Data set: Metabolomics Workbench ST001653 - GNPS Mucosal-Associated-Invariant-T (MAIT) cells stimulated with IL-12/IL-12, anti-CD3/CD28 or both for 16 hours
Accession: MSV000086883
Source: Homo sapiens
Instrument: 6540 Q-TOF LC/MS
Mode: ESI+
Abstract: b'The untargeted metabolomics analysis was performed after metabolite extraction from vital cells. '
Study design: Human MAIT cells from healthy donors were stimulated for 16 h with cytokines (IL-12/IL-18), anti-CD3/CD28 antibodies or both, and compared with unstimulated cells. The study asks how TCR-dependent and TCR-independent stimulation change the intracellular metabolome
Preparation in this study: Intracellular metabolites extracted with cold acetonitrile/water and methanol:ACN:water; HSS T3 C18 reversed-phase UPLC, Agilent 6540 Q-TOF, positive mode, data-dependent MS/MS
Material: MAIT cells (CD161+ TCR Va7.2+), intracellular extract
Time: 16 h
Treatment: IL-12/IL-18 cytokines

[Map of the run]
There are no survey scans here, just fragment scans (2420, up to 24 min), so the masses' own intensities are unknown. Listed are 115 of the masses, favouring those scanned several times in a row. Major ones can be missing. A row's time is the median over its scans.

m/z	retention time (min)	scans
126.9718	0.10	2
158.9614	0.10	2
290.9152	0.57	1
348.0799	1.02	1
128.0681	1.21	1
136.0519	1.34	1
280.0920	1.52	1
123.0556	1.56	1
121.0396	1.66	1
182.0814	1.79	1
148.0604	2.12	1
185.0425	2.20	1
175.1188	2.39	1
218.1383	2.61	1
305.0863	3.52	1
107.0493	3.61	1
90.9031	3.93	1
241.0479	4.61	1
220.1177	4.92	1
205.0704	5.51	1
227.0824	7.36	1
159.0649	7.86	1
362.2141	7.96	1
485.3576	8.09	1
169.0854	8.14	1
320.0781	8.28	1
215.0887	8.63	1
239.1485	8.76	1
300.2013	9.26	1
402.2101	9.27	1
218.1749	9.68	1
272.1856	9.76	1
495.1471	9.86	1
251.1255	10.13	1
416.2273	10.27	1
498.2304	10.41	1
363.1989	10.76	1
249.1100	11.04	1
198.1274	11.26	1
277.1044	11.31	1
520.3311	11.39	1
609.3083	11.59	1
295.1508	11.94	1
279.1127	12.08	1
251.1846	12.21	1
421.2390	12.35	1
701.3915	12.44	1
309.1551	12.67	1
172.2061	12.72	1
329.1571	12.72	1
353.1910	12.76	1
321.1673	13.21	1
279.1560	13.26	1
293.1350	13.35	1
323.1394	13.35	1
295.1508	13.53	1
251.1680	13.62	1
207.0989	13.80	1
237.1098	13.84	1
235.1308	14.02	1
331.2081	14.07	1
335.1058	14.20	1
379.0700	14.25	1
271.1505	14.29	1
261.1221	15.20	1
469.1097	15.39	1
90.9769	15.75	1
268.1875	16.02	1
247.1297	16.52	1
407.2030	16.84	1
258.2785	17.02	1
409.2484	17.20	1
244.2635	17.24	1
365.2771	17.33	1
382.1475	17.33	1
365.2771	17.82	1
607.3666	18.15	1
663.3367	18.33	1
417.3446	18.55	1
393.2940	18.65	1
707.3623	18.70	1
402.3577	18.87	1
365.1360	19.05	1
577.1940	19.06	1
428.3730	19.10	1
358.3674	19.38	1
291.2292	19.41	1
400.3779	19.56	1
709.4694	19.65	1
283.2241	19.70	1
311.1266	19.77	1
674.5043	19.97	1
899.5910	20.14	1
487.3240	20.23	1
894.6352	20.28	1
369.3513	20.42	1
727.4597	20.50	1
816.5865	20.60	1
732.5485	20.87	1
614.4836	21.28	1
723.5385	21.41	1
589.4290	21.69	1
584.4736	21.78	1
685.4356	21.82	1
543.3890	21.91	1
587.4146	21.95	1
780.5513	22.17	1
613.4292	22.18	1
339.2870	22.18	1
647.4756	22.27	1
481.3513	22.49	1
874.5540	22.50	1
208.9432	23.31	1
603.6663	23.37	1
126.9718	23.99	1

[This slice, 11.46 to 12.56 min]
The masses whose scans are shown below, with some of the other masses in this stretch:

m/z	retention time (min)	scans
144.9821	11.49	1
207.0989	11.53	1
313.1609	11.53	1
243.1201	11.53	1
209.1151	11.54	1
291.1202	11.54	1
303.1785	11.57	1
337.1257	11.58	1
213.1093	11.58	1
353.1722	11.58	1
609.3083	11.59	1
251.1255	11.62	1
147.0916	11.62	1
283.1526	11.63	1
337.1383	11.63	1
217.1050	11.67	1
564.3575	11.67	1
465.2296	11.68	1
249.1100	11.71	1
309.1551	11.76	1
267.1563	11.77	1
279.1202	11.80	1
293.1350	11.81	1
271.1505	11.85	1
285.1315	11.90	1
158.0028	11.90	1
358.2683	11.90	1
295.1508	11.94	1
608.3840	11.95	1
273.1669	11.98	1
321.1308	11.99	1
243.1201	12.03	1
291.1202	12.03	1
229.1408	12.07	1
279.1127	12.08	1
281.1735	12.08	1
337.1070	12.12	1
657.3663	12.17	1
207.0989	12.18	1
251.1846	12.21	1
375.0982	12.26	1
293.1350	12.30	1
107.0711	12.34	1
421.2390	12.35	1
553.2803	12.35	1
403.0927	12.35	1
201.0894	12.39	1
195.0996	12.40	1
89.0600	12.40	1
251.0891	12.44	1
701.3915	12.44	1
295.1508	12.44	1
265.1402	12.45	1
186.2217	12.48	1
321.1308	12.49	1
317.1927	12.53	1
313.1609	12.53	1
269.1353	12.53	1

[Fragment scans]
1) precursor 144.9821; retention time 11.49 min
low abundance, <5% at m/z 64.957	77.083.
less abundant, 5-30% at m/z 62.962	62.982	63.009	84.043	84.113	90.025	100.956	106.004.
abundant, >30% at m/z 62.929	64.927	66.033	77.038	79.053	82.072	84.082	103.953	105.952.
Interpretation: Reads as inorganic or metal-containing ion.

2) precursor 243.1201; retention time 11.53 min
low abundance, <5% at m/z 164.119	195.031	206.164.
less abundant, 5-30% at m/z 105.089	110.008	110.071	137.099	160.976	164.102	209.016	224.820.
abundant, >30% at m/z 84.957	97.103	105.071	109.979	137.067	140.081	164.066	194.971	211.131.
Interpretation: Unassigned.

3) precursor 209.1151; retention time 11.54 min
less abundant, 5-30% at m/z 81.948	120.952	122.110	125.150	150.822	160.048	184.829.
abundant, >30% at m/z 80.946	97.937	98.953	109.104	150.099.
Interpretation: Tentative composition C10H18NaO3+. A better scan would help confirm this. Some main peaks are unassigned, so the spectrum may be mixed.

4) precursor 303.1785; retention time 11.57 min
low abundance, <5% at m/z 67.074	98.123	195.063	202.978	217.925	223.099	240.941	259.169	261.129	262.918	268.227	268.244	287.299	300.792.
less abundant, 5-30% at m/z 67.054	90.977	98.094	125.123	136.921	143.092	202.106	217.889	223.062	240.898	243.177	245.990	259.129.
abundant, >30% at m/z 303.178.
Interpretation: Unassigned.

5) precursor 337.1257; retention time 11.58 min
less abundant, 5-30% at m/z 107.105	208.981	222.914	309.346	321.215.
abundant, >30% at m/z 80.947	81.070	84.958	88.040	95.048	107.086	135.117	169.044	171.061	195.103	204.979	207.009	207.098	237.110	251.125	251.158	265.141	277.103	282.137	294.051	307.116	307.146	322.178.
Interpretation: Losses from the precursor: CH2O to 307.116, C2H4O2 to 277.103, C3H2O3 to 251.125. Assigned product ions: 251.125 C12H20NaO4+, 237.110 C11H18NaO4+, 135.117 C10H15+, 107.086 C8H11+, 95.048 C4H8NaO+, 81.070 C6H9+. Tentative composition C15H22NaO7+.

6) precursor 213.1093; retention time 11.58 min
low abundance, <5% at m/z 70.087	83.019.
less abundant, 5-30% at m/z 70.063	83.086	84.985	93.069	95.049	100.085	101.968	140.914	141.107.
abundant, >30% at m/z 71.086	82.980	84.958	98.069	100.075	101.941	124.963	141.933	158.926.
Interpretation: Unassigned.

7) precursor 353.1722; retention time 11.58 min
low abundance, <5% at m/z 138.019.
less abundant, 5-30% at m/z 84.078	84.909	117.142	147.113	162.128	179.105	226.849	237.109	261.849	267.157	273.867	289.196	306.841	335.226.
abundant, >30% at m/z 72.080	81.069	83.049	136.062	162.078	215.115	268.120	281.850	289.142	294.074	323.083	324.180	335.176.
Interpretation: No confident match or formula.

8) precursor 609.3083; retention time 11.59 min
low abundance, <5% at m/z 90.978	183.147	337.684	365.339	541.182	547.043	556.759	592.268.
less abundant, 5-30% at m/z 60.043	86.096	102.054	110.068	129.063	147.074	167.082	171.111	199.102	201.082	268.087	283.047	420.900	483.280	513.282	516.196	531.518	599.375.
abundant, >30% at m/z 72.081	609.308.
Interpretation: Unknown.

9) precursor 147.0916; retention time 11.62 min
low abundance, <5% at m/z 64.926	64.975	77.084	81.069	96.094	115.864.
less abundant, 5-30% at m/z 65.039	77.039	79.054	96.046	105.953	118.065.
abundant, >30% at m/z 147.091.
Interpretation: Assigned ions: 118.065 C8H8N+, 79.054 C6H7+, 77.039 C6H5+, 65.039 C5H5+. C9H11N2+; most likely C9H10N2 as [M+H]+. No structure assigned.

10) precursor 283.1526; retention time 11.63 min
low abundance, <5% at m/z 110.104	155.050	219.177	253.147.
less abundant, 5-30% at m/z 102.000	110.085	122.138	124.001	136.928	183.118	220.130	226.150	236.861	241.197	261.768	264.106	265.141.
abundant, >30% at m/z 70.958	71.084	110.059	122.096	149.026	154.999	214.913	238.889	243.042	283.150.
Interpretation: Losses from the precursor: H2O to 265.141.

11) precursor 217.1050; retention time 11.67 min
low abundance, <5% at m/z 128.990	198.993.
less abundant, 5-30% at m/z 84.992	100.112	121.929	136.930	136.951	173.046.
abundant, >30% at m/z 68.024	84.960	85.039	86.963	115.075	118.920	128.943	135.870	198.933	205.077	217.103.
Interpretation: Unknown.

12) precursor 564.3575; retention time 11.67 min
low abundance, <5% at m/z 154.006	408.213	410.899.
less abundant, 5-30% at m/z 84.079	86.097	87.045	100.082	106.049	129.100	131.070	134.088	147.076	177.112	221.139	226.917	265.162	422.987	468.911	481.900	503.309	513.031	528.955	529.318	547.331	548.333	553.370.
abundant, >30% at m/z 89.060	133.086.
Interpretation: Losses from the precursor: NH3 to 547.331. Assigned product ions: 133.086 C6H13O3+, 89.060 C4H9O2+. [M+NH4]+ of C24H50O13, probably dodecaethylene glycol, OCCOCCOCCOCCOCCOCCOCCOCCOCCOCCOCCOCCO.
Possible structures for C24H50O13 [M+NH4]+ (probability):
83% dodecaethylene glycol, OCCOCCOCCOCCOCCOCCOCCOCCOCCOCCOCCOCCO
6% COC(COCCOCCOCCOCCOCCOCCOCCOCCOCCOCCO)OC
4% OCCOCCOCCOCCOCCOCCCCOCCOCCOCCOCCOCCOO
7% none of these

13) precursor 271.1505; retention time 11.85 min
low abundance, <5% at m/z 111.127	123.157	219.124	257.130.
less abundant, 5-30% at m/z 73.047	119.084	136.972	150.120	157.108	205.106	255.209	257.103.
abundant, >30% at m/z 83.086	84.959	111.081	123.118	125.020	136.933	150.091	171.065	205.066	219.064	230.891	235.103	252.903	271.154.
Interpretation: No confident match or formula.

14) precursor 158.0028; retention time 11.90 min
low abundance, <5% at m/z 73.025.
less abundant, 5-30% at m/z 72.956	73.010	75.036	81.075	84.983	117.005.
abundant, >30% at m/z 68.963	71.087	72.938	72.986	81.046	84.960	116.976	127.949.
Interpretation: Reads as inorganic or metal-containing ion.

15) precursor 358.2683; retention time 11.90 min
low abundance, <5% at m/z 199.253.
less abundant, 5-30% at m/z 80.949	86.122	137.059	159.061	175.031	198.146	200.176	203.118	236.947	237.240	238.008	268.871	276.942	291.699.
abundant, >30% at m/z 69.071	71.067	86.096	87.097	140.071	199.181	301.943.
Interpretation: No annotation.

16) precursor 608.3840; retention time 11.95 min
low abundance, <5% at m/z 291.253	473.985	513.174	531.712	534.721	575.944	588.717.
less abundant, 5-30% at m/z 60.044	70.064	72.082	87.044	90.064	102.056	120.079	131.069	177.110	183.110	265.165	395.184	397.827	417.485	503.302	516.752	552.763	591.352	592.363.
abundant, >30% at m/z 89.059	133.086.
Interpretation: Fragment formulas: 133.086 C6H13O3+, 89.059 C4H9O2+. Best structure, with high confidence: HO-PEG13-OH, OCCOCCOCCOCCOCCOCCOCCOCCOCCOCCOCCOCCOCCO (C26H54O14, [M+NH4]+). Class: Organooxygen compounds.
Possible structures for C26H54O14 [M+NH4]+ (probability):
100% HO-PEG13-OH, OCCOCCOCCOCCOCCOCCOCCOCCOCCOCCOCCOCCOCCO
0% none of these

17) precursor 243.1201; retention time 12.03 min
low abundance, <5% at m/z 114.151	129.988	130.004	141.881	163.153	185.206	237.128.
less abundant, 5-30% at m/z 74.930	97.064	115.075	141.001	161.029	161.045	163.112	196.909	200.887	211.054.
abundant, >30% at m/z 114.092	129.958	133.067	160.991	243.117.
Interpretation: Unknown.

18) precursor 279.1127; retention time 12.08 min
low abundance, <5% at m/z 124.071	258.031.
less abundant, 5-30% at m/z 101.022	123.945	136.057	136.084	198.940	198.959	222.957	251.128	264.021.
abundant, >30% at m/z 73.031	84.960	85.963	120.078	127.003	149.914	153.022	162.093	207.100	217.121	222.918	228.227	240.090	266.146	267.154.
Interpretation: No confident match or formula.

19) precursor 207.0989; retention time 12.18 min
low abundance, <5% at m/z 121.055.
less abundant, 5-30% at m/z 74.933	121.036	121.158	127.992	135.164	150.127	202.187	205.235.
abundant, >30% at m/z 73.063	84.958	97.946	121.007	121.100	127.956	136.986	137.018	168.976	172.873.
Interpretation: Losses from the precursor: C3H2O3 to 121.100.

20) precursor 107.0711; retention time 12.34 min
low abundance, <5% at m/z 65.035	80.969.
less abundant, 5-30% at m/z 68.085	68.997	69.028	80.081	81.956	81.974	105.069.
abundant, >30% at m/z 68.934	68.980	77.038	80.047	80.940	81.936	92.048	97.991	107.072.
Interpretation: Unknown.

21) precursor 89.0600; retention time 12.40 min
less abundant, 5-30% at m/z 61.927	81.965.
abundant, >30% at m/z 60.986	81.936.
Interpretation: Tentative composition C4H9O2+. This ion alone may not settle the call. Some main peaks are unassigned, so the spectrum may be mixed.

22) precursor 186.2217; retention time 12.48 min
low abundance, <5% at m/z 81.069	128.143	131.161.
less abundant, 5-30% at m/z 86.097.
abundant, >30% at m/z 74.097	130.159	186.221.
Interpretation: Fragments: 130.159 C8H20N+, 74.097 C4H12N+. Ion formula C12H28N+; adduct and structure open.

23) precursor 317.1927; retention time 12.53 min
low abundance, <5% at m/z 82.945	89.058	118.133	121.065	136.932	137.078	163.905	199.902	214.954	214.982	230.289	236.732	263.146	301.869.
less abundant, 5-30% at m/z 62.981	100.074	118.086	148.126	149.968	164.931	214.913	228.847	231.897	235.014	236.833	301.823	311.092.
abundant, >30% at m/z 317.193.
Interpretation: No confident match or formula.

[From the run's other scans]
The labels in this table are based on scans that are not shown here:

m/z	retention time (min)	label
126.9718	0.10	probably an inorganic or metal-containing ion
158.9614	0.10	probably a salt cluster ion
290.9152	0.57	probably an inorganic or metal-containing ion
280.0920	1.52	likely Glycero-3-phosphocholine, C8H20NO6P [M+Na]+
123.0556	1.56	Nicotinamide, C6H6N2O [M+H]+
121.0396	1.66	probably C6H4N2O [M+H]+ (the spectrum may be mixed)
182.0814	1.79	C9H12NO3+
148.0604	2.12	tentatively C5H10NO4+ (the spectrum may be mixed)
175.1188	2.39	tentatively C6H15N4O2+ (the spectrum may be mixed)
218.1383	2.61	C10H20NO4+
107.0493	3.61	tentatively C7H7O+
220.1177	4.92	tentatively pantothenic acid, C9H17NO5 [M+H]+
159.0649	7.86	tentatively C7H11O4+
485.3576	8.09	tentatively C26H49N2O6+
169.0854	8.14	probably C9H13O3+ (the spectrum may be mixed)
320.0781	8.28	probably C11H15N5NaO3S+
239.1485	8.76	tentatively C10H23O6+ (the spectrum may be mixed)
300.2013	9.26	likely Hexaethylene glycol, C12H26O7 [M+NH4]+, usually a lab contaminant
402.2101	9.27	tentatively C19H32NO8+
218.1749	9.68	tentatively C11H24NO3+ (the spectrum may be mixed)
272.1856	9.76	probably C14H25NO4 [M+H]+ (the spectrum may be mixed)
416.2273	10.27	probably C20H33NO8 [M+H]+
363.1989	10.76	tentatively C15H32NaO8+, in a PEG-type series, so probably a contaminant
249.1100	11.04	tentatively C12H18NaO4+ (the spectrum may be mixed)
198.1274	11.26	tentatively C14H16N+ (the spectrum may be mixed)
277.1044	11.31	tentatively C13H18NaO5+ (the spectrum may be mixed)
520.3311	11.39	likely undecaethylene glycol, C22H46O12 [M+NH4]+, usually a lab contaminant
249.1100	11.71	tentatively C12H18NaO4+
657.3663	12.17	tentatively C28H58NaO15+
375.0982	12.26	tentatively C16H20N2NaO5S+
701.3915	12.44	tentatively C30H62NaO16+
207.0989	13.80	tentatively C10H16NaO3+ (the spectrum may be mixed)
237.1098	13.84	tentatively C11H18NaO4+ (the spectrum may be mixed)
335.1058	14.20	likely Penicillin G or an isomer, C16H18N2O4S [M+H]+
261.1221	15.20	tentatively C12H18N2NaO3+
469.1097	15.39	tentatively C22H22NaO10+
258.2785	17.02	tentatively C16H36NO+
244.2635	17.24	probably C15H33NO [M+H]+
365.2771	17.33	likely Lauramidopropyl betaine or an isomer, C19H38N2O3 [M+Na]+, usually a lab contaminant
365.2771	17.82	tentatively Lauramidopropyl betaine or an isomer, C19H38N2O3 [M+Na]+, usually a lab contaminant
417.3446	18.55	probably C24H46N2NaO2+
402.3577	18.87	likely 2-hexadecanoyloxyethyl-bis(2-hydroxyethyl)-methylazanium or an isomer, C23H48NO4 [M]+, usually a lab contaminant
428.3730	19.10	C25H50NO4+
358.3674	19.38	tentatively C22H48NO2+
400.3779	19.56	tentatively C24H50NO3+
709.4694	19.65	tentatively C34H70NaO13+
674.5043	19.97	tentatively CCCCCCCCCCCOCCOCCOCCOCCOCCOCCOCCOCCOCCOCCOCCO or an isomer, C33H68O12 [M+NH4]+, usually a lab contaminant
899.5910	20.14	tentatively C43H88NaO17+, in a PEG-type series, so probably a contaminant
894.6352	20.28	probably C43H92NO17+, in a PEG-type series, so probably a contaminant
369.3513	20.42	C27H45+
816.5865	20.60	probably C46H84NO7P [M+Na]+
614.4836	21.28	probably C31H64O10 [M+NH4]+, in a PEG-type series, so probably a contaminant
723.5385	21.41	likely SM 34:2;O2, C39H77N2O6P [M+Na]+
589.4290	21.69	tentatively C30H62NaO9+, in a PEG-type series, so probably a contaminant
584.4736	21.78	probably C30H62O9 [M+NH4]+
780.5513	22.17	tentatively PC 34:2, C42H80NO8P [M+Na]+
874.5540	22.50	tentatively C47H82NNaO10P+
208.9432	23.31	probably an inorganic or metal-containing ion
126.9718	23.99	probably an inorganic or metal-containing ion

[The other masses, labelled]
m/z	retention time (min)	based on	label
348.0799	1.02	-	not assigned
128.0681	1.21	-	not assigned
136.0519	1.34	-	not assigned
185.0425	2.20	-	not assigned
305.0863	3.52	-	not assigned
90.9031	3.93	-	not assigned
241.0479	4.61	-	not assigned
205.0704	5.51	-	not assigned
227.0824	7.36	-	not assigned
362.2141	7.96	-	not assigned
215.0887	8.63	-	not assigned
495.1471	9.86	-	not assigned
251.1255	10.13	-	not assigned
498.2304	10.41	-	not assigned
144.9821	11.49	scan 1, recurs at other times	probably an inorganic or metal-containing ion (perhaps background, or a peak's tail)
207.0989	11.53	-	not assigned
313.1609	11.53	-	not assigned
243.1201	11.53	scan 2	not assigned
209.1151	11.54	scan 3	tentatively C10H18NaO3+ (the spectrum may be mixed)
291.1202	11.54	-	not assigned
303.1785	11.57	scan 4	not assigned
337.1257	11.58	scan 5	tentatively C15H22NaO7+
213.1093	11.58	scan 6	not assigned
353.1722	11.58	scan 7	not assigned
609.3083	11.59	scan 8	not assigned
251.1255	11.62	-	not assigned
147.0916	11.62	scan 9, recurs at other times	probably C9H10N2 [M+H]+ (perhaps background, or a peak's tail)
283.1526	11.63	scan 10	not assigned
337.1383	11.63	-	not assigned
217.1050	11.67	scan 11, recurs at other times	not assigned (perhaps background, or a peak's tail)
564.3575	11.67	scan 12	likely dodecaethylene glycol, C24H50O13 [M+NH4]+, usually a lab contaminant
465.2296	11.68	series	probably an ethoxylated polymer, in a series 44.026 Da apart in neutral mass
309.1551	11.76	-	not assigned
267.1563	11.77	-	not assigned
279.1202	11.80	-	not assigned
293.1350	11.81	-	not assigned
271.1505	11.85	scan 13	not assigned
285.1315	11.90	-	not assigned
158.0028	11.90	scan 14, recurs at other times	probably an inorganic or metal-containing ion (perhaps background, or a peak's tail)
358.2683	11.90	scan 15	not assigned
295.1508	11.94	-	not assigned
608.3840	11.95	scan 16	HO-PEG13-OH, C26H54O14 [M+NH4]+, usually a lab contaminant
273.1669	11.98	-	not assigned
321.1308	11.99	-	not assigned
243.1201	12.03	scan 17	not assigned
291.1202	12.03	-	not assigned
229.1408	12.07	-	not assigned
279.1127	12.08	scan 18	not assigned
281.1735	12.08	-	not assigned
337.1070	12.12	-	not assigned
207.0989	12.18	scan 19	not assigned
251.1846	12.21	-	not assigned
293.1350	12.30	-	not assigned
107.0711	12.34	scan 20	not assigned
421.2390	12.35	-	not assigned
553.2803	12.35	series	probably an ethoxylated polymer, in a series 44.026 Da apart in neutral mass
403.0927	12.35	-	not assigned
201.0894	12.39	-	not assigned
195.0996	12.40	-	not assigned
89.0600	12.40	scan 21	tentatively C4H9O2+ (the spectrum may be mixed)
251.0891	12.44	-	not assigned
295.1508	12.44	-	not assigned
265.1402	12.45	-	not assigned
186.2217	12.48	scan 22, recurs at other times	C12H28N+ (perhaps background, or a peak's tail)
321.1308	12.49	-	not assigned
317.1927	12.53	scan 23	not assigned
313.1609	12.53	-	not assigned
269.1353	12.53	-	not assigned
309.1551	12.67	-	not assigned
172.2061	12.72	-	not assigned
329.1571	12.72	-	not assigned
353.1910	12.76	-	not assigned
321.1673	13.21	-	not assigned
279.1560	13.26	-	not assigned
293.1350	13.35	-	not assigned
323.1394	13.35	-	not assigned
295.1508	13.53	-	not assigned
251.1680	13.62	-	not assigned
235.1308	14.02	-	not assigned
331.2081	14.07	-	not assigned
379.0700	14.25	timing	probably [M+2Na-H]+ of the molecule that gives 335.1058 (likely Penicillin G or an isomer)
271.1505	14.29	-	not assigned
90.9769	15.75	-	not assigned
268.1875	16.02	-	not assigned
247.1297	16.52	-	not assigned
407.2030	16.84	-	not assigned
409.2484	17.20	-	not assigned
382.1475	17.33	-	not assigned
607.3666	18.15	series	probably an ethoxylated polymer, in a series 44.026 Da apart in neutral mass
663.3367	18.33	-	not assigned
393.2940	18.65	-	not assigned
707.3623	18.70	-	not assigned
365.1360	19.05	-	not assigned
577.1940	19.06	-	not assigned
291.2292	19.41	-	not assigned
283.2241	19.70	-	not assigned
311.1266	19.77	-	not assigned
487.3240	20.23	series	probably an ethoxylated polymer, in a series 44.026 Da apart in neutral mass
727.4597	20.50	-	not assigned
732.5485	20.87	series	probably an ethoxylated polymer, in a series 44.026 Da apart in neutral mass
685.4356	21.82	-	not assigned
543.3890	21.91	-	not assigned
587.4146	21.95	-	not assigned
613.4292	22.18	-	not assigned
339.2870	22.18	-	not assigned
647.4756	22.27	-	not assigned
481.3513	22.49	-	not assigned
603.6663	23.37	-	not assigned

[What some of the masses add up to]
- At 14.20 min, 2 masses probably come from one molecule, likely Penicillin G or an isomer (C16H18N2O4S): 335.1058 [M+H]+ and 379.0700 [M+2Na-H]+.